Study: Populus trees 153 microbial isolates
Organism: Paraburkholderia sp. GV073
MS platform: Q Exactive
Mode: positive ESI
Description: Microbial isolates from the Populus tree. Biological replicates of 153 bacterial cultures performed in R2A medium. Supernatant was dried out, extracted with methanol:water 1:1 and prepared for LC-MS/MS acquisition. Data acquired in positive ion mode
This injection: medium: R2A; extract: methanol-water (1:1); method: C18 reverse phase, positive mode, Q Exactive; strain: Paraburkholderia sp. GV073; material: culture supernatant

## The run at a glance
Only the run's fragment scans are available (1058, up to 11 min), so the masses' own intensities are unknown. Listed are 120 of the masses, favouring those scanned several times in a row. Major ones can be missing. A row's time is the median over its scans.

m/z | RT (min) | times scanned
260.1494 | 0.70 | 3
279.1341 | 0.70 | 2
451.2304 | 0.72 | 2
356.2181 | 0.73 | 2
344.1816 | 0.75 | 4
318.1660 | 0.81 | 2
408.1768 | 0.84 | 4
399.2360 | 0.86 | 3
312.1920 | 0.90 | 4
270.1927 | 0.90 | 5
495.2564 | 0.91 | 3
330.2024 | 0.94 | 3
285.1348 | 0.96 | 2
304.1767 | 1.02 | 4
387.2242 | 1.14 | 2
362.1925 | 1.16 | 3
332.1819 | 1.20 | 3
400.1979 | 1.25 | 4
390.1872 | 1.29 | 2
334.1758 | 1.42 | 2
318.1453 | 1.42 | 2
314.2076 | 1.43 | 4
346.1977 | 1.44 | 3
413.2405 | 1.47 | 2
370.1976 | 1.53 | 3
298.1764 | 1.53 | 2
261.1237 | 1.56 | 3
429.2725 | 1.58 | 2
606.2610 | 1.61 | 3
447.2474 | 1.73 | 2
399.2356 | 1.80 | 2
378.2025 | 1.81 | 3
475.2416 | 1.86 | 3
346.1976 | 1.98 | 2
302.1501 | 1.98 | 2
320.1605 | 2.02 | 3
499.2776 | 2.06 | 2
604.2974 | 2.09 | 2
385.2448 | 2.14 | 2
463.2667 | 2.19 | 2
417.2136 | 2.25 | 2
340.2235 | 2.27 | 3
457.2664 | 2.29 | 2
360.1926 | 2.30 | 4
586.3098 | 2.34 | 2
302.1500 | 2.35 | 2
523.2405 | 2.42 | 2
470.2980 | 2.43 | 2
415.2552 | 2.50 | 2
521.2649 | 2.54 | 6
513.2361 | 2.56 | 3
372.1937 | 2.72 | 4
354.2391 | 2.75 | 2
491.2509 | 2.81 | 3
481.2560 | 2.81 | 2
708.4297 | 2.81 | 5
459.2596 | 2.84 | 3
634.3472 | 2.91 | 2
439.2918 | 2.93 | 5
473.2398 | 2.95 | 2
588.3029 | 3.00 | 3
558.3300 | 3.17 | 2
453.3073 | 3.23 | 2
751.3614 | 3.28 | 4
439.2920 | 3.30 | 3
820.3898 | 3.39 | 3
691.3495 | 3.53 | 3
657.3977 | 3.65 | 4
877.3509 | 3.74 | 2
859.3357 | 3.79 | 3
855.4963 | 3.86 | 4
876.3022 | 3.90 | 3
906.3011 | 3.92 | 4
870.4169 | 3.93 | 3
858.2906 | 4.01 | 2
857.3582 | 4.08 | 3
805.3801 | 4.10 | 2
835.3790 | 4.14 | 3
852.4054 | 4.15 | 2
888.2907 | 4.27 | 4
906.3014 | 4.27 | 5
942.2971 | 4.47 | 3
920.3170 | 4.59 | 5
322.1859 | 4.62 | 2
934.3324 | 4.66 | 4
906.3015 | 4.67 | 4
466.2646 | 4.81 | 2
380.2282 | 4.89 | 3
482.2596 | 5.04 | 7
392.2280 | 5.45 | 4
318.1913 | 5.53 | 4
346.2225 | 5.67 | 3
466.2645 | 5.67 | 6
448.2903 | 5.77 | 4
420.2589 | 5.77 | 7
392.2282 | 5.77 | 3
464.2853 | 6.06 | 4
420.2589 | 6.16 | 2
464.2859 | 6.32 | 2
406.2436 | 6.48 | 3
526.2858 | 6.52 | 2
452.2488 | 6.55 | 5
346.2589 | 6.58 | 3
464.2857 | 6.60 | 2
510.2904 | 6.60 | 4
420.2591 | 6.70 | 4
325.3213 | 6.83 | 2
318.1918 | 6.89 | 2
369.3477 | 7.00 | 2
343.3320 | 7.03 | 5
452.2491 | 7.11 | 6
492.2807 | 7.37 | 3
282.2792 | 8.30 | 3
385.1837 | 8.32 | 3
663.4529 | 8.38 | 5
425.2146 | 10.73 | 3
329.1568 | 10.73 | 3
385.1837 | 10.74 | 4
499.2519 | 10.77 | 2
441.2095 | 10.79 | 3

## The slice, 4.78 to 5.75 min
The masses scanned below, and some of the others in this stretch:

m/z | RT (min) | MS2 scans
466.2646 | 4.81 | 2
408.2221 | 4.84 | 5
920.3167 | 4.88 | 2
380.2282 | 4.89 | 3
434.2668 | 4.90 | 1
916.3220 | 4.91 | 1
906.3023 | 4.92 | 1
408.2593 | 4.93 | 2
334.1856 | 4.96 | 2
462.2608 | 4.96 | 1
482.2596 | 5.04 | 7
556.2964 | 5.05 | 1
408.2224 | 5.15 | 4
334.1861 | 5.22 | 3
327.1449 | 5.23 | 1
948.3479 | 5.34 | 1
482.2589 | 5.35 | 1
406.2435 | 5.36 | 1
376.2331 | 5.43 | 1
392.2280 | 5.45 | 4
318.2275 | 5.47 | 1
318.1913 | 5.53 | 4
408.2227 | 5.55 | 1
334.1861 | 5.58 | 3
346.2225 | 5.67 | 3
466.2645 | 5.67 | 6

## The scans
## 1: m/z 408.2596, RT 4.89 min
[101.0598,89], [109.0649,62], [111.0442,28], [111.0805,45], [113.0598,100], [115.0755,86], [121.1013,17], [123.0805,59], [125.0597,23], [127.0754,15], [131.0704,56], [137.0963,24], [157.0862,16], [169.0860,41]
Ion C19H38NO8+, likely [M+NH4]+ of C19H34O8; structure open. Confidence 0.77.
Fragment ions:
  m/z 169.0860 C9H13O3+
  m/z 157.0862 C8H13O3+
  m/z 137.0963 C9H13O+
  m/z 131.0704 C6H11O3+
  m/z 127.0754 C7H11O2+
  m/z 125.0597 C7H9O2+
  m/z 123.0805 C8H11O+
  m/z 121.1013 C9H13+
  m/z 115.0755 C6H11O2+
  m/z 113.0598 C6H9O2+
  m/z 111.0805 C7H11O+
  m/z 111.0442 C6H7O2+
  m/z 109.0649 C7H9O+
  m/z 101.0598 C5H9O2+

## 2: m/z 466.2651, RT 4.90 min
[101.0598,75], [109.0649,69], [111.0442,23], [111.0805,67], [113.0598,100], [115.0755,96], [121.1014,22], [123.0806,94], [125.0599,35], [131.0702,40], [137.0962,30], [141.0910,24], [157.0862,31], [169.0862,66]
Ion C21H40NO10+, likely [M+NH4]+ of C21H36O10; structure open. Confidence 0.90.
Fragment ions:
  m/z 169.0862 C9H13O3+
  m/z 157.0862 C8H13O3+
  m/z 141.0910 C8H13O2+
  m/z 137.0962 C9H13O+
  m/z 131.0702 C6H11O3+
  m/z 125.0599 C7H9O2+
  m/z 123.0806 C8H11O+
  m/z 121.1014 C9H13+
  m/z 115.0755 C6H11O2+
  m/z 113.0598 C6H9O2+
  m/z 111.0805 C7H11O+
  m/z 111.0442 C6H7O2+
  m/z 109.0649 C7H9O+
  m/z 101.0598 C5H9O2+

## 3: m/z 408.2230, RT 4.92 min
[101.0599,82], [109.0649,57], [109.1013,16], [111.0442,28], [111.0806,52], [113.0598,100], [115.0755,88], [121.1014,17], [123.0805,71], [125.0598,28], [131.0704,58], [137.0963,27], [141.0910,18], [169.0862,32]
Ion C18H34NO9+, likely [M+NH4]+ of C18H30O9; structure open. Confidence 0.76.
Fragment ions:
  m/z 169.0862 C9H13O3+
  m/z 141.0910 C8H13O2+
  m/z 137.0963 C9H13O+
  m/z 131.0704 C6H11O3+
  m/z 125.0598 C7H9O2+
  m/z 123.0805 C8H11O+
  m/z 121.1014 C9H13+
  m/z 115.0755 C6H11O2+
  m/z 113.0598 C6H9O2+
  m/z 111.0806 C7H11O+
  m/z 111.0442 C6H7O2+
  m/z 109.1013 C8H13+
  m/z 109.0649 C7H9O+
  m/z 101.0599 C5H9O2+

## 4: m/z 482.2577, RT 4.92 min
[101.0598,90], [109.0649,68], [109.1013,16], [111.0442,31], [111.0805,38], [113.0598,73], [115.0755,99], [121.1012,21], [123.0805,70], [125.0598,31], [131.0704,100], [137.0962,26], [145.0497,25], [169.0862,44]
Tentative formulas, best first: C25H40NO6S+ 0.82. Under C25H40NO6S+: fragments: 169.0862 C9H13O3+, 145.0497 C6H9O4+, 137.0962 C9H13O+, 131.0704 C6H11O3+, 125.0598 C7H9O2+, 123.0805 C8H11O+, 121.1012 C9H13+, 115.0755 C6H11O2+, 113.0598 C6H9O2+, 111.0805 C7H11O+, 111.0442 C6H7O2+, 109.1013 C8H13+, 109.0649 C7H9O+, 101.0598 C5H9O2+.

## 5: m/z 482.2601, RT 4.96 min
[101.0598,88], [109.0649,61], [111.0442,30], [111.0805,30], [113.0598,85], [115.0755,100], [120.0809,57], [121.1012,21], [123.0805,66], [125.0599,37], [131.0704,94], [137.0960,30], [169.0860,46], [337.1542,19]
Ion formula probably C21H40NO11+. This spectrum alone may not be enough to confirm it. Confidence 0.72.
Fragment ions:
  m/z 169.0860 C9H13O3+
  m/z 137.0960 C9H13O+
  m/z 131.0704 C6H11O3+
  m/z 125.0599 C7H9O2+
  m/z 123.0805 C8H11O+
  m/z 121.1012 C9H13+
  m/z 115.0755 C6H11O2+
  m/z 113.0598 C6H9O2+
  m/z 111.0805 C7H11O+
  m/z 111.0442 C6H7O2+
  m/z 109.0649 C7H9O+
  m/z 101.0598 C5H9O2+

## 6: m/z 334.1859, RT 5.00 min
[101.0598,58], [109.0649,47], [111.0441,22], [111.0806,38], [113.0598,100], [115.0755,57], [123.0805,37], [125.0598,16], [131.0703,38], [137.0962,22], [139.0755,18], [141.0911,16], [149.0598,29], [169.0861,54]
Ion C15H28NO7+, likely [M+NH4]+ of C15H24O7; structure open. Confidence 0.88.
Fragment ions:
  m/z 169.0861 C9H13O3+
  m/z 149.0598 C9H9O2+
  m/z 141.0911 C8H13O2+
  m/z 139.0755 C8H11O2+
  m/z 137.0962 C9H13O+
  m/z 131.0703 C6H11O3+
  m/z 125.0598 C7H9O2+
  m/z 123.0805 C8H11O+
  m/z 115.0755 C6H11O2+
  m/z 113.0598 C6H9O2+
  m/z 111.0806 C7H11O+
  m/z 111.0441 C6H7O2+
  m/z 109.0649 C7H9O+
  m/z 101.0598 C5H9O2+

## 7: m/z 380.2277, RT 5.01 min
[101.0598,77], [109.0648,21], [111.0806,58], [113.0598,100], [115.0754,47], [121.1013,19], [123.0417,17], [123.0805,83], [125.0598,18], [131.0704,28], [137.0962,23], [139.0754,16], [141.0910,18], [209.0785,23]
Ion C17H34NO8+, likely [M+NH4]+ of C17H30O8; structure open. Confidence 0.84.
Fragment ions:
  m/z 141.0910 C8H13O2+
  m/z 139.0754 C8H11O2+
  m/z 137.0962 C9H13O+
  m/z 131.0704 C6H11O3+
  m/z 125.0598 C7H9O2+
  m/z 123.0805 C8H11O+
  m/z 121.1013 C9H13+
  m/z 115.0754 C6H11O2+
  m/z 113.0598 C6H9O2+
  m/z 111.0806 C7H11O+
  m/z 109.0648 C7H9O+
  m/z 101.0598 C5H9O2+

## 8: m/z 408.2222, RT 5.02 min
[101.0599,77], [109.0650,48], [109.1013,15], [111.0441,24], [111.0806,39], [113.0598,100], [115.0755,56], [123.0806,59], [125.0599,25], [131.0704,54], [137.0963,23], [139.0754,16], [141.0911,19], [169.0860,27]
Ion C18H34NO9+, likely [M+NH4]+ of C18H30O9; structure open. Confidence 0.76.
Fragment ions:
  m/z 169.0860 C9H13O3+
  m/z 141.0911 C8H13O2+
  m/z 139.0754 C8H11O2+
  m/z 137.0963 C9H13O+
  m/z 131.0704 C6H11O3+
  m/z 125.0599 C7H9O2+
  m/z 123.0806 C8H11O+
  m/z 115.0755 C6H11O2+
  m/z 113.0598 C6H9O2+
  m/z 111.0806 C7H11O+
  m/z 111.0441 C6H7O2+
  m/z 109.1013 C8H13+
  m/z 109.0650 C7H9O+
  m/z 101.0599 C5H9O2+

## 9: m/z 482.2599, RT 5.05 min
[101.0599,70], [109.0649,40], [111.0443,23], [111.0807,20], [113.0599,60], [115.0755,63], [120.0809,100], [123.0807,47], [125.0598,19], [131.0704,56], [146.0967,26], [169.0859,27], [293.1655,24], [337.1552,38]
Ion formula probably C21H40NO11+. This spectrum alone may not be enough to confirm it. Confidence 0.62.
Fragment ions:
  m/z 169.0859 C9H13O3+
  m/z 131.0704 C6H11O3+
  m/z 125.0598 C7H9O2+
  m/z 123.0807 C8H11O+
  m/z 115.0755 C6H11O2+
  m/z 113.0599 C6H9O2+
  m/z 111.0807 C7H11O+
  m/z 111.0443 C6H7O2+
  m/z 109.0649 C7H9O+
  m/z 101.0599 C5H9O2+

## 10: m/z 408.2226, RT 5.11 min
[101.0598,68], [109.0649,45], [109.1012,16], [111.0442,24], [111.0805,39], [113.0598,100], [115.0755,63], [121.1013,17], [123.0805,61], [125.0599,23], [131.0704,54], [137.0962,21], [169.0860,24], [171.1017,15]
Ion C18H34NO9+, likely [M+NH4]+ of C18H30O9; structure open. Confidence 0.76.
Fragment ions:
  m/z 171.1017 C9H15O3+
  m/z 169.0860 C9H13O3+
  m/z 137.0962 C9H13O+
  m/z 131.0704 C6H11O3+
  m/z 125.0599 C7H9O2+
  m/z 123.0805 C8H11O+
  m/z 121.1013 C9H13+
  m/z 115.0755 C6H11O2+
  m/z 113.0598 C6H9O2+
  m/z 111.0805 C7H11O+
  m/z 111.0442 C6H7O2+
  m/z 109.1012 C8H13+
  m/z 109.0649 C7H9O+
  m/z 101.0598 C5H9O2+

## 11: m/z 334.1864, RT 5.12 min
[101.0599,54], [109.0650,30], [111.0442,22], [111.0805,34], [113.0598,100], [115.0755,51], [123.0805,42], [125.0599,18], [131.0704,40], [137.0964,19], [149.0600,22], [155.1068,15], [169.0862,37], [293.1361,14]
Ion C15H28NO7+, likely [M+NH4]+ of C15H24O7; structure open. Confidence 0.88.
Fragment ions:
  m/z 169.0862 C9H13O3+
  m/z 155.1068 C9H15O2+
  m/z 149.0600 C9H9O2+
  m/z 137.0964 C9H13O+
  m/z 131.0704 C6H11O3+
  m/z 125.0599 C7H9O2+
  m/z 123.0805 C8H11O+
  m/z 115.0755 C6H11O2+
  m/z 113.0598 C6H9O2+
  m/z 111.0805 C7H11O+
  m/z 111.0442 C6H7O2+
  m/z 109.0650 C7H9O+
  m/z 101.0599 C5H9O2+

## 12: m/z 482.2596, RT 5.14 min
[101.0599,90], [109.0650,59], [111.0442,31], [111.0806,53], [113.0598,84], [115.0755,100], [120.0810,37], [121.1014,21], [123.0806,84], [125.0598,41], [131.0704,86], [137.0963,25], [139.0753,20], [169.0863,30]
Ion formula probably C21H40NO11+. This spectrum alone may not be enough to confirm it. Confidence 0.67.
Fragment ions:
  m/z 169.0863 C9H13O3+
  m/z 139.0753 C8H11O2+
  m/z 137.0963 C9H13O+
  m/z 131.0704 C6H11O3+
  m/z 125.0598 C7H9O2+
  m/z 123.0806 C8H11O+
  m/z 121.1014 C9H13+
  m/z 115.0755 C6H11O2+
  m/z 113.0598 C6H9O2+
  m/z 111.0806 C7H11O+
  m/z 111.0442 C6H7O2+
  m/z 109.0650 C7H9O+
  m/z 101.0599 C5H9O2+

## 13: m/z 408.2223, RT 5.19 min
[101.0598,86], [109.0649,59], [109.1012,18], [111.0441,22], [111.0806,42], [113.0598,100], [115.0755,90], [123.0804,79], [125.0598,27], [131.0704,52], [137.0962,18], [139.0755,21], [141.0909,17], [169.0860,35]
Ion C18H34NO9+, likely [M+NH4]+ of C18H30O9; structure open. Confidence 0.76.
Fragment ions:
  m/z 169.0860 C9H13O3+
  m/z 141.0909 C8H13O2+
  m/z 139.0755 C8H11O2+
  m/z 137.0962 C9H13O+
  m/z 131.0704 C6H11O3+
  m/z 125.0598 C7H9O2+
  m/z 123.0804 C8H11O+
  m/z 115.0755 C6H11O2+
  m/z 113.0598 C6H9O2+
  m/z 111.0806 C7H11O+
  m/z 111.0441 C6H7O2+
  m/z 109.1012 C8H13+
  m/z 109.0649 C7H9O+
  m/z 101.0598 C5H9O2+

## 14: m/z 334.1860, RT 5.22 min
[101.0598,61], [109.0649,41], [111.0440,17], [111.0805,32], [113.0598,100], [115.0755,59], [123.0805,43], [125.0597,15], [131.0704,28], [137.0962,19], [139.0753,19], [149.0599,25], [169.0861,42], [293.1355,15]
Ion C15H28NO7+, likely [M+NH4]+ of C15H24O7; structure open. Confidence 0.88.
Fragment ions:
  m/z 169.0861 C9H13O3+
  m/z 149.0599 C9H9O2+
  m/z 139.0753 C8H11O2+
  m/z 137.0962 C9H13O+
  m/z 131.0704 C6H11O3+
  m/z 125.0597 C7H9O2+
  m/z 123.0805 C8H11O+
  m/z 115.0755 C6H11O2+
  m/z 113.0598 C6H9O2+
  m/z 111.0805 C7H11O+
  m/z 111.0440 C6H7O2+
  m/z 109.0649 C7H9O+
  m/z 101.0598 C5H9O2+

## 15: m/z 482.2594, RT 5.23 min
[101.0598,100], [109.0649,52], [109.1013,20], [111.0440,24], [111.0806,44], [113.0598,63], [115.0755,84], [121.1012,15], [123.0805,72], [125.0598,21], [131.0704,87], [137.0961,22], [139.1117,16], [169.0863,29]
Tentative formulas, best first: C21H40NO11+ 0.88. Top candidate: [M+NH4]+ of C21H36O11. Under C21H40NO11+: assigned product ions: 169.0863 C9H13O3+, 139.1117 C9H15O+, 137.0961 C9H13O+, 131.0704 C6H11O3+, 125.0598 C7H9O2+, 123.0805 C8H11O+, 121.1012 C9H13+, 115.0755 C6H11O2+, 113.0598 C6H9O2+, 111.0806 C7H11O+, 111.0440 C6H7O2+, 109.1013 C8H13+, 109.0649 C7H9O+, 101.0598 C5H9O2+.

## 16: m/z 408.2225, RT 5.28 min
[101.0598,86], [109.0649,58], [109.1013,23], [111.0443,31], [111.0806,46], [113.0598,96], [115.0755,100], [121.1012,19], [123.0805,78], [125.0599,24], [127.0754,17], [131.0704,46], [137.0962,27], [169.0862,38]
Ion C18H34NO9+, likely [M+NH4]+ of C18H30O9; structure open. Confidence 0.76.
Fragment ions:
  m/z 169.0862 C9H13O3+
  m/z 137.0962 C9H13O+
  m/z 131.0704 C6H11O3+
  m/z 127.0754 C7H11O2+
  m/z 125.0599 C7H9O2+
  m/z 123.0805 C8H11O+
  m/z 121.1012 C9H13+
  m/z 115.0755 C6H11O2+
  m/z 113.0598 C6H9O2+
  m/z 111.0806 C7H11O+
  m/z 111.0443 C6H7O2+
  m/z 109.1013 C8H13+
  m/z 109.0649 C7H9O+
  m/z 101.0598 C5H9O2+

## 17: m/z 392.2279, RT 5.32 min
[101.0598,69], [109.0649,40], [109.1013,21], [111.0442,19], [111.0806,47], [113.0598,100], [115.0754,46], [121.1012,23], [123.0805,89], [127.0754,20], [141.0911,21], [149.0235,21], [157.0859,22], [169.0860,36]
Ion C18H34NO8+, likely [M+NH4]+ of C18H30O8; structure open. Confidence 0.90.
Fragment ions:
  m/z 169.0860 C9H13O3+
  m/z 157.0859 C8H13O3+
  m/z 149.0235 C8H5O3+
  m/z 141.0911 C8H13O2+
  m/z 127.0754 C7H11O2+
  m/z 123.0805 C8H11O+
  m/z 121.1012 C9H13+
  m/z 115.0754 C6H11O2+
  m/z 113.0598 C6H9O2+
  m/z 111.0806 C7H11O+
  m/z 111.0442 C6H7O2+
  m/z 109.1013 C8H13+
  m/z 109.0649 C7H9O+
  m/z 101.0598 C5H9O2+

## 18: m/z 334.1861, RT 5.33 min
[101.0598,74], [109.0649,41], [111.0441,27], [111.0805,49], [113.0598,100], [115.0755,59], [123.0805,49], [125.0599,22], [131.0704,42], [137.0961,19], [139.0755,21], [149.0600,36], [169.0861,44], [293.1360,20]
Ion C15H28NO7+, likely [M+NH4]+ of C15H24O7; structure open. Confidence 0.88.
Fragment ions:
  m/z 169.0861 C9H13O3+
  m/z 149.0600 C9H9O2+
  m/z 139.0755 C8H11O2+
  m/z 137.0961 C9H13O+
  m/z 131.0704 C6H11O3+
  m/z 125.0599 C7H9O2+
  m/z 123.0805 C8H11O+
  m/z 115.0755 C6H11O2+
  m/z 113.0598 C6H9O2+
  m/z 111.0805 C7H11O+
  m/z 111.0441 C6H7O2+
  m/z 109.0649 C7H9O+
  m/z 101.0598 C5H9O2+

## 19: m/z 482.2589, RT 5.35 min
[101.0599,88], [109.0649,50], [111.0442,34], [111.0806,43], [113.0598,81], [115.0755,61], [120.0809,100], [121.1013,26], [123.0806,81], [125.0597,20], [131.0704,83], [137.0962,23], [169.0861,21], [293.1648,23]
Low-mass fragments fit 137.0962 C9H13O+, 131.0704 C6H11O3+, 125.0597 C7H9O2+, 123.0806 C8H11O+, 121.1013 C9H13+, 120.0809 C8H10N+, 115.0755 C6H11O2+, 113.0598 C6H9O2+, 111.0806 C7H11O+, 111.0442 C6H7O2+, 109.0649 C7H9O+, 101.0599 C5H9O2+. Tentative formulas, best first: C21H40NO11+ 0.45; C25H40NO6S+ 0.09.

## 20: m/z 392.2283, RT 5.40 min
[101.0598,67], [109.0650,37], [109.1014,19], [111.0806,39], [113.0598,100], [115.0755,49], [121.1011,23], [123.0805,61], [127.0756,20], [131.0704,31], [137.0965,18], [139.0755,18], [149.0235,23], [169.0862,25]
Ion C18H34NO8+, likely [M+NH4]+ of C18H30O8; structure open. Confidence 0.90.
Fragment ions:
  m/z 169.0862 C9H13O3+
  m/z 149.0235 C8H5O3+
  m/z 139.0755 C8H11O2+
  m/z 137.0965 C9H13O+
  m/z 131.0704 C6H11O3+
  m/z 127.0756 C7H11O2+
  m/z 123.0805 C8H11O+
  m/z 121.1011 C9H13+
  m/z 115.0755 C6H11O2+
  m/z 113.0598 C6H9O2+
  m/z 111.0806 C7H11O+
  m/z 109.1014 C8H13+
  m/z 109.0650 C7H9O+
  m/z 101.0598 C5H9O2+

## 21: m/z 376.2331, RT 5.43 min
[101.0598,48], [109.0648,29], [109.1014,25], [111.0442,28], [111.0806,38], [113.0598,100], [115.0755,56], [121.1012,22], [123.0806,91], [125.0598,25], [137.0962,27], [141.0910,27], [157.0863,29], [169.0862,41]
Ion C18H34NO7+, likely [M+NH4]+ of C18H30O7; structure open. Confidence 0.95.
Fragment ions:
  m/z 169.0862 C9H13O3+
  m/z 157.0863 C8H13O3+
  m/z 141.0910 C8H13O2+
  m/z 137.0962 C9H13O+
  m/z 125.0598 C7H9O2+
  m/z 123.0806 C8H11O+
  m/z 121.1012 C9H13+
  m/z 115.0755 C6H11O2+
  m/z 113.0598 C6H9O2+
  m/z 111.0806 C7H11O+
  m/z 111.0442 C6H7O2+
  m/z 109.1014 C8H13+
  m/z 109.0648 C7H9O+
  m/z 101.0598 C5H9O2+

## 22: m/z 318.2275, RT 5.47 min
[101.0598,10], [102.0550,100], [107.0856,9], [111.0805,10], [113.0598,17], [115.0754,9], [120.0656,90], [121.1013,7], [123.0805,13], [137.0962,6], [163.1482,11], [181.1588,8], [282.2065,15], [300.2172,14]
Ion C16H32NO5+, likely [M+H]+ of C16H31NO5; structure open. Confidence 0.99.
Fragment ions:
  m/z 300.2172 C16H30NO4+
  m/z 282.2065 C16H28NO3+
  m/z 181.1588 C12H21O+
  m/z 163.1482 C12H19+
  m/z 137.0962 C9H13O+
  m/z 123.0805 C8H11O+
  m/z 121.1013 C9H13+
  m/z 120.0656 C4H10NO3+
  m/z 115.0754 C6H11O2+
  m/z 113.0598 C6H9O2+
  m/z 111.0805 C7H11O+
  m/z 107.0856 C8H11+
  m/z 102.0550 C4H8NO2+
  m/z 101.0598 C5H9O2+

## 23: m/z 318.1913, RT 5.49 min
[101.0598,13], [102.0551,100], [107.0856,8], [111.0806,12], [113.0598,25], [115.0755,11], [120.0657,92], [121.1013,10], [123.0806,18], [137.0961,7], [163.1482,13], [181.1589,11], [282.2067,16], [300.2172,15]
Ion C15H28NO6+, likely [M+H]+ of C15H27NO6; structure open. Confidence 0.82. Likely class: Carboxylic acids and derivatives.
Ranked candidates for C15H27NO6 [M+H]+:
  CC(O)C(NC(=O)CCCCCCCCCC(=O)O)C(=O)O (in silico) 0.11
  CCOC(=O)CCCCCCCC(=O)NC(C(=O)O)C(C)O (in silico) 0.07
  other 0.82
Fragment ions:
  m/z 181.1589 C12H21O+
  m/z 163.1482 C12H19+
  m/z 137.0961 C9H13O+
  m/z 123.0806 C8H11O+
  m/z 121.1013 C9H13+
  m/z 120.0657 C4H10NO3+
  m/z 115.0755 C6H11O2+
  m/z 113.0598 C6H9O2+
  m/z 111.0806 C7H11O+
  m/z 107.0856 C8H11+
  m/z 102.0551 C4H8NO2+
  m/z 101.0598 C5H9O2+

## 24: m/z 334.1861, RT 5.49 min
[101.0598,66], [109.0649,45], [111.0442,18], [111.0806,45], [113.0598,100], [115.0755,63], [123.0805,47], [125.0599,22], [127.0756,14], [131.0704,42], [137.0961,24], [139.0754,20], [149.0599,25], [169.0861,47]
Ion C15H28NO7+, likely [M+NH4]+ of C15H24O7; structure open. Confidence 0.88.
Fragment ions:
  m/z 169.0861 C9H13O3+
  m/z 149.0599 C9H9O2+
  m/z 139.0754 C8H11O2+
  m/z 137.0961 C9H13O+
  m/z 131.0704 C6H11O3+
  m/z 127.0756 C7H11O2+
  m/z 125.0599 C7H9O2+
  m/z 123.0805 C8H11O+
  m/z 115.0755 C6H11O2+
  m/z 113.0598 C6H9O2+
  m/z 111.0806 C7H11O+
  m/z 111.0442 C6H7O2+
  m/z 109.0649 C7H9O+
  m/z 101.0598 C5H9O2+

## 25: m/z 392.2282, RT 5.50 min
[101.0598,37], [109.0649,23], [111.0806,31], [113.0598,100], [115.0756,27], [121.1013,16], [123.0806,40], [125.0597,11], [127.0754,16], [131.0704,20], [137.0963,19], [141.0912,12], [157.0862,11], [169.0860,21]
Ion C18H34NO8+, likely [M+NH4]+ of C18H30O8; structure open. Confidence 0.90.
Fragment ions:
  m/z 169.0860 C9H13O3+
  m/z 157.0862 C8H13O3+
  m/z 141.0912 C8H13O2+
  m/z 137.0963 C9H13O+
  m/z 131.0704 C6H11O3+
  m/z 127.0754 C7H11O2+
  m/z 125.0597 C7H9O2+
  m/z 123.0806 C8H11O+
  m/z 121.1013 C9H13+
  m/z 115.0756 C6H11O2+
  m/z 113.0598 C6H9O2+
  m/z 111.0806 C7H11O+
  m/z 109.0649 C7H9O+
  m/z 101.0598 C5H9O2+

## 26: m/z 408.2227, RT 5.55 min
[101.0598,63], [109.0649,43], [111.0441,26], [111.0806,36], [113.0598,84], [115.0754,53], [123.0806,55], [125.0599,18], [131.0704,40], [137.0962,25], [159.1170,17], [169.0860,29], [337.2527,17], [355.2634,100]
Ion C18H34NO9+, likely [M+NH4]+ of C18H30O9; structure open. Confidence 0.74.
Fragment ions:
  m/z 169.0860 C9H13O3+
  m/z 159.1170 C12H15+
  m/z 137.0962 C9H13O+
  m/z 131.0704 C6H11O3+
  m/z 125.0599 C7H9O2+
  m/z 123.0806 C8H11O+
  m/z 115.0754 C6H11O2+
  m/z 113.0598 C6H9O2+
  m/z 111.0806 C7H11O+
  m/z 111.0441 C6H7O2+
  m/z 109.0649 C7H9O+
  m/z 101.0598 C5H9O2+

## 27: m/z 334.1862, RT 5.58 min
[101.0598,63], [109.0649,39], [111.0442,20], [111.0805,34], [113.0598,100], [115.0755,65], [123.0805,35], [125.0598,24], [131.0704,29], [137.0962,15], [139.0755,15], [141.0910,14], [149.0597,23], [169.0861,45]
Ion C15H28NO7+, likely [M+NH4]+ of C15H24O7; structure open. Confidence 0.88.
Fragment ions:
  m/z 169.0861 C9H13O3+
  m/z 149.0597 C9H9O2+
  m/z 141.0910 C8H13O2+
  m/z 139.0755 C8H11O2+
  m/z 137.0962 C9H13O+
  m/z 131.0704 C6H11O3+
  m/z 125.0598 C7H9O2+
  m/z 123.0805 C8H11O+
  m/z 115.0755 C6H11O2+
  m/z 113.0598 C6H9O2+
  m/z 111.0805 C7H11O+
  m/z 111.0442 C6H7O2+
  m/z 109.0649 C7H9O+
  m/z 101.0598 C5H9O2+

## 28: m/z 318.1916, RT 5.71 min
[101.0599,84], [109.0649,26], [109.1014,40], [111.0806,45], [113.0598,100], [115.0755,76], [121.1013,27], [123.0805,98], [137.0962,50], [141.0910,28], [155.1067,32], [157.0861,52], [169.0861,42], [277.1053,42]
Ion C15H28NO6+, likely [M+NH4]+ of C15H24O6; structure open. Confidence 0.88.
Fragment ions:
  m/z 169.0861 C9H13O3+
  m/z 157.0861 C8H13O3+
  m/z 155.1067 C9H15O2+
  m/z 141.0910 C8H13O2+
  m/z 137.0962 C9H13O+
  m/z 123.0805 C8H11O+
  m/z 121.1013 C9H13+
  m/z 115.0755 C6H11O2+
  m/z 113.0598 C6H9O2+
  m/z 111.0806 C7H11O+
  m/z 109.1014 C8H13+
  m/z 109.0649 C7H9O+
  m/z 101.0599 C5H9O2+

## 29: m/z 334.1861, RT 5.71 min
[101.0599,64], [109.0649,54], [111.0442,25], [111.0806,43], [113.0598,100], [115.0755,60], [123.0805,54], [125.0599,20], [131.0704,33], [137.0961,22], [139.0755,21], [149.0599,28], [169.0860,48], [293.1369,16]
Ion C15H28NO7+, likely [M+NH4]+ of C15H24O7; structure open. Confidence 0.88.
Fragment ions:
  m/z 169.0860 C9H13O3+
  m/z 149.0599 C9H9O2+
  m/z 139.0755 C8H11O2+
  m/z 137.0961 C9H13O+
  m/z 131.0704 C6H11O3+
  m/z 125.0599 C7H9O2+
  m/z 123.0805 C8H11O+
  m/z 115.0755 C6H11O2+
  m/z 113.0598 C6H9O2+
  m/z 111.0806 C7H11O+
  m/z 111.0442 C6H7O2+
  m/z 109.0649 C7H9O+
  m/z 101.0599 C5H9O2+

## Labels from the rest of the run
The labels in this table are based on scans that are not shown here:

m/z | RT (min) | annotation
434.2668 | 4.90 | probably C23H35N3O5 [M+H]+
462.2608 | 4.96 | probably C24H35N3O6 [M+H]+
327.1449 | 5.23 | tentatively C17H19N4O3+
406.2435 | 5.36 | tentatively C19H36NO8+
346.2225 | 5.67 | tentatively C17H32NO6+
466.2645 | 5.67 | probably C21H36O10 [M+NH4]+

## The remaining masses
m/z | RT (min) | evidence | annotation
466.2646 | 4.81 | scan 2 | probably C21H36O10 [M+NH4]+
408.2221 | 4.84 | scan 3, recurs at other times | probably C18H30O9 [M+NH4]+ (perhaps background, or a peak's tail)
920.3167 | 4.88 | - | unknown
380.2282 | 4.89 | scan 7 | probably C17H30O8 [M+NH4]+
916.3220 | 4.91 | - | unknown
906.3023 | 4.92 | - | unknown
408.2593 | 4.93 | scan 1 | probably C19H34O8 [M+NH4]+
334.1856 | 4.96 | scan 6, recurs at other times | probably C15H24O7 [M+NH4]+ (perhaps background, or a peak's tail)
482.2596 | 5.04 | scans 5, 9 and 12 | tentatively C21H40NO11+
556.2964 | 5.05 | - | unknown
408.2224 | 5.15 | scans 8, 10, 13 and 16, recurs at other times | probably C18H30O9 [M+NH4]+ (perhaps background, or a peak's tail)
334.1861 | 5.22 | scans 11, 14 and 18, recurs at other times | probably C15H24O7 [M+NH4]+ (perhaps background, or a peak's tail)
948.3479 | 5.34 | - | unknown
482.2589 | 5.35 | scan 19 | unknown
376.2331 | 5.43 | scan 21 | probably C18H30O7 [M+NH4]+
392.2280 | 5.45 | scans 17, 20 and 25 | probably C18H30O8 [M+NH4]+
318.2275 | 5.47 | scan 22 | probably C16H31NO5 [M+H]+
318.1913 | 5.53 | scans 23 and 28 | probably C15H27NO6 [M+H]+
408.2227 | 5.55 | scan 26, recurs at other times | probably C18H30O9 [M+NH4]+ (perhaps background, or a peak's tail)
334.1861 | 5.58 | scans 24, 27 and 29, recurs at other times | probably C15H24O7 [M+NH4]+ (perhaps background, or a peak's tail)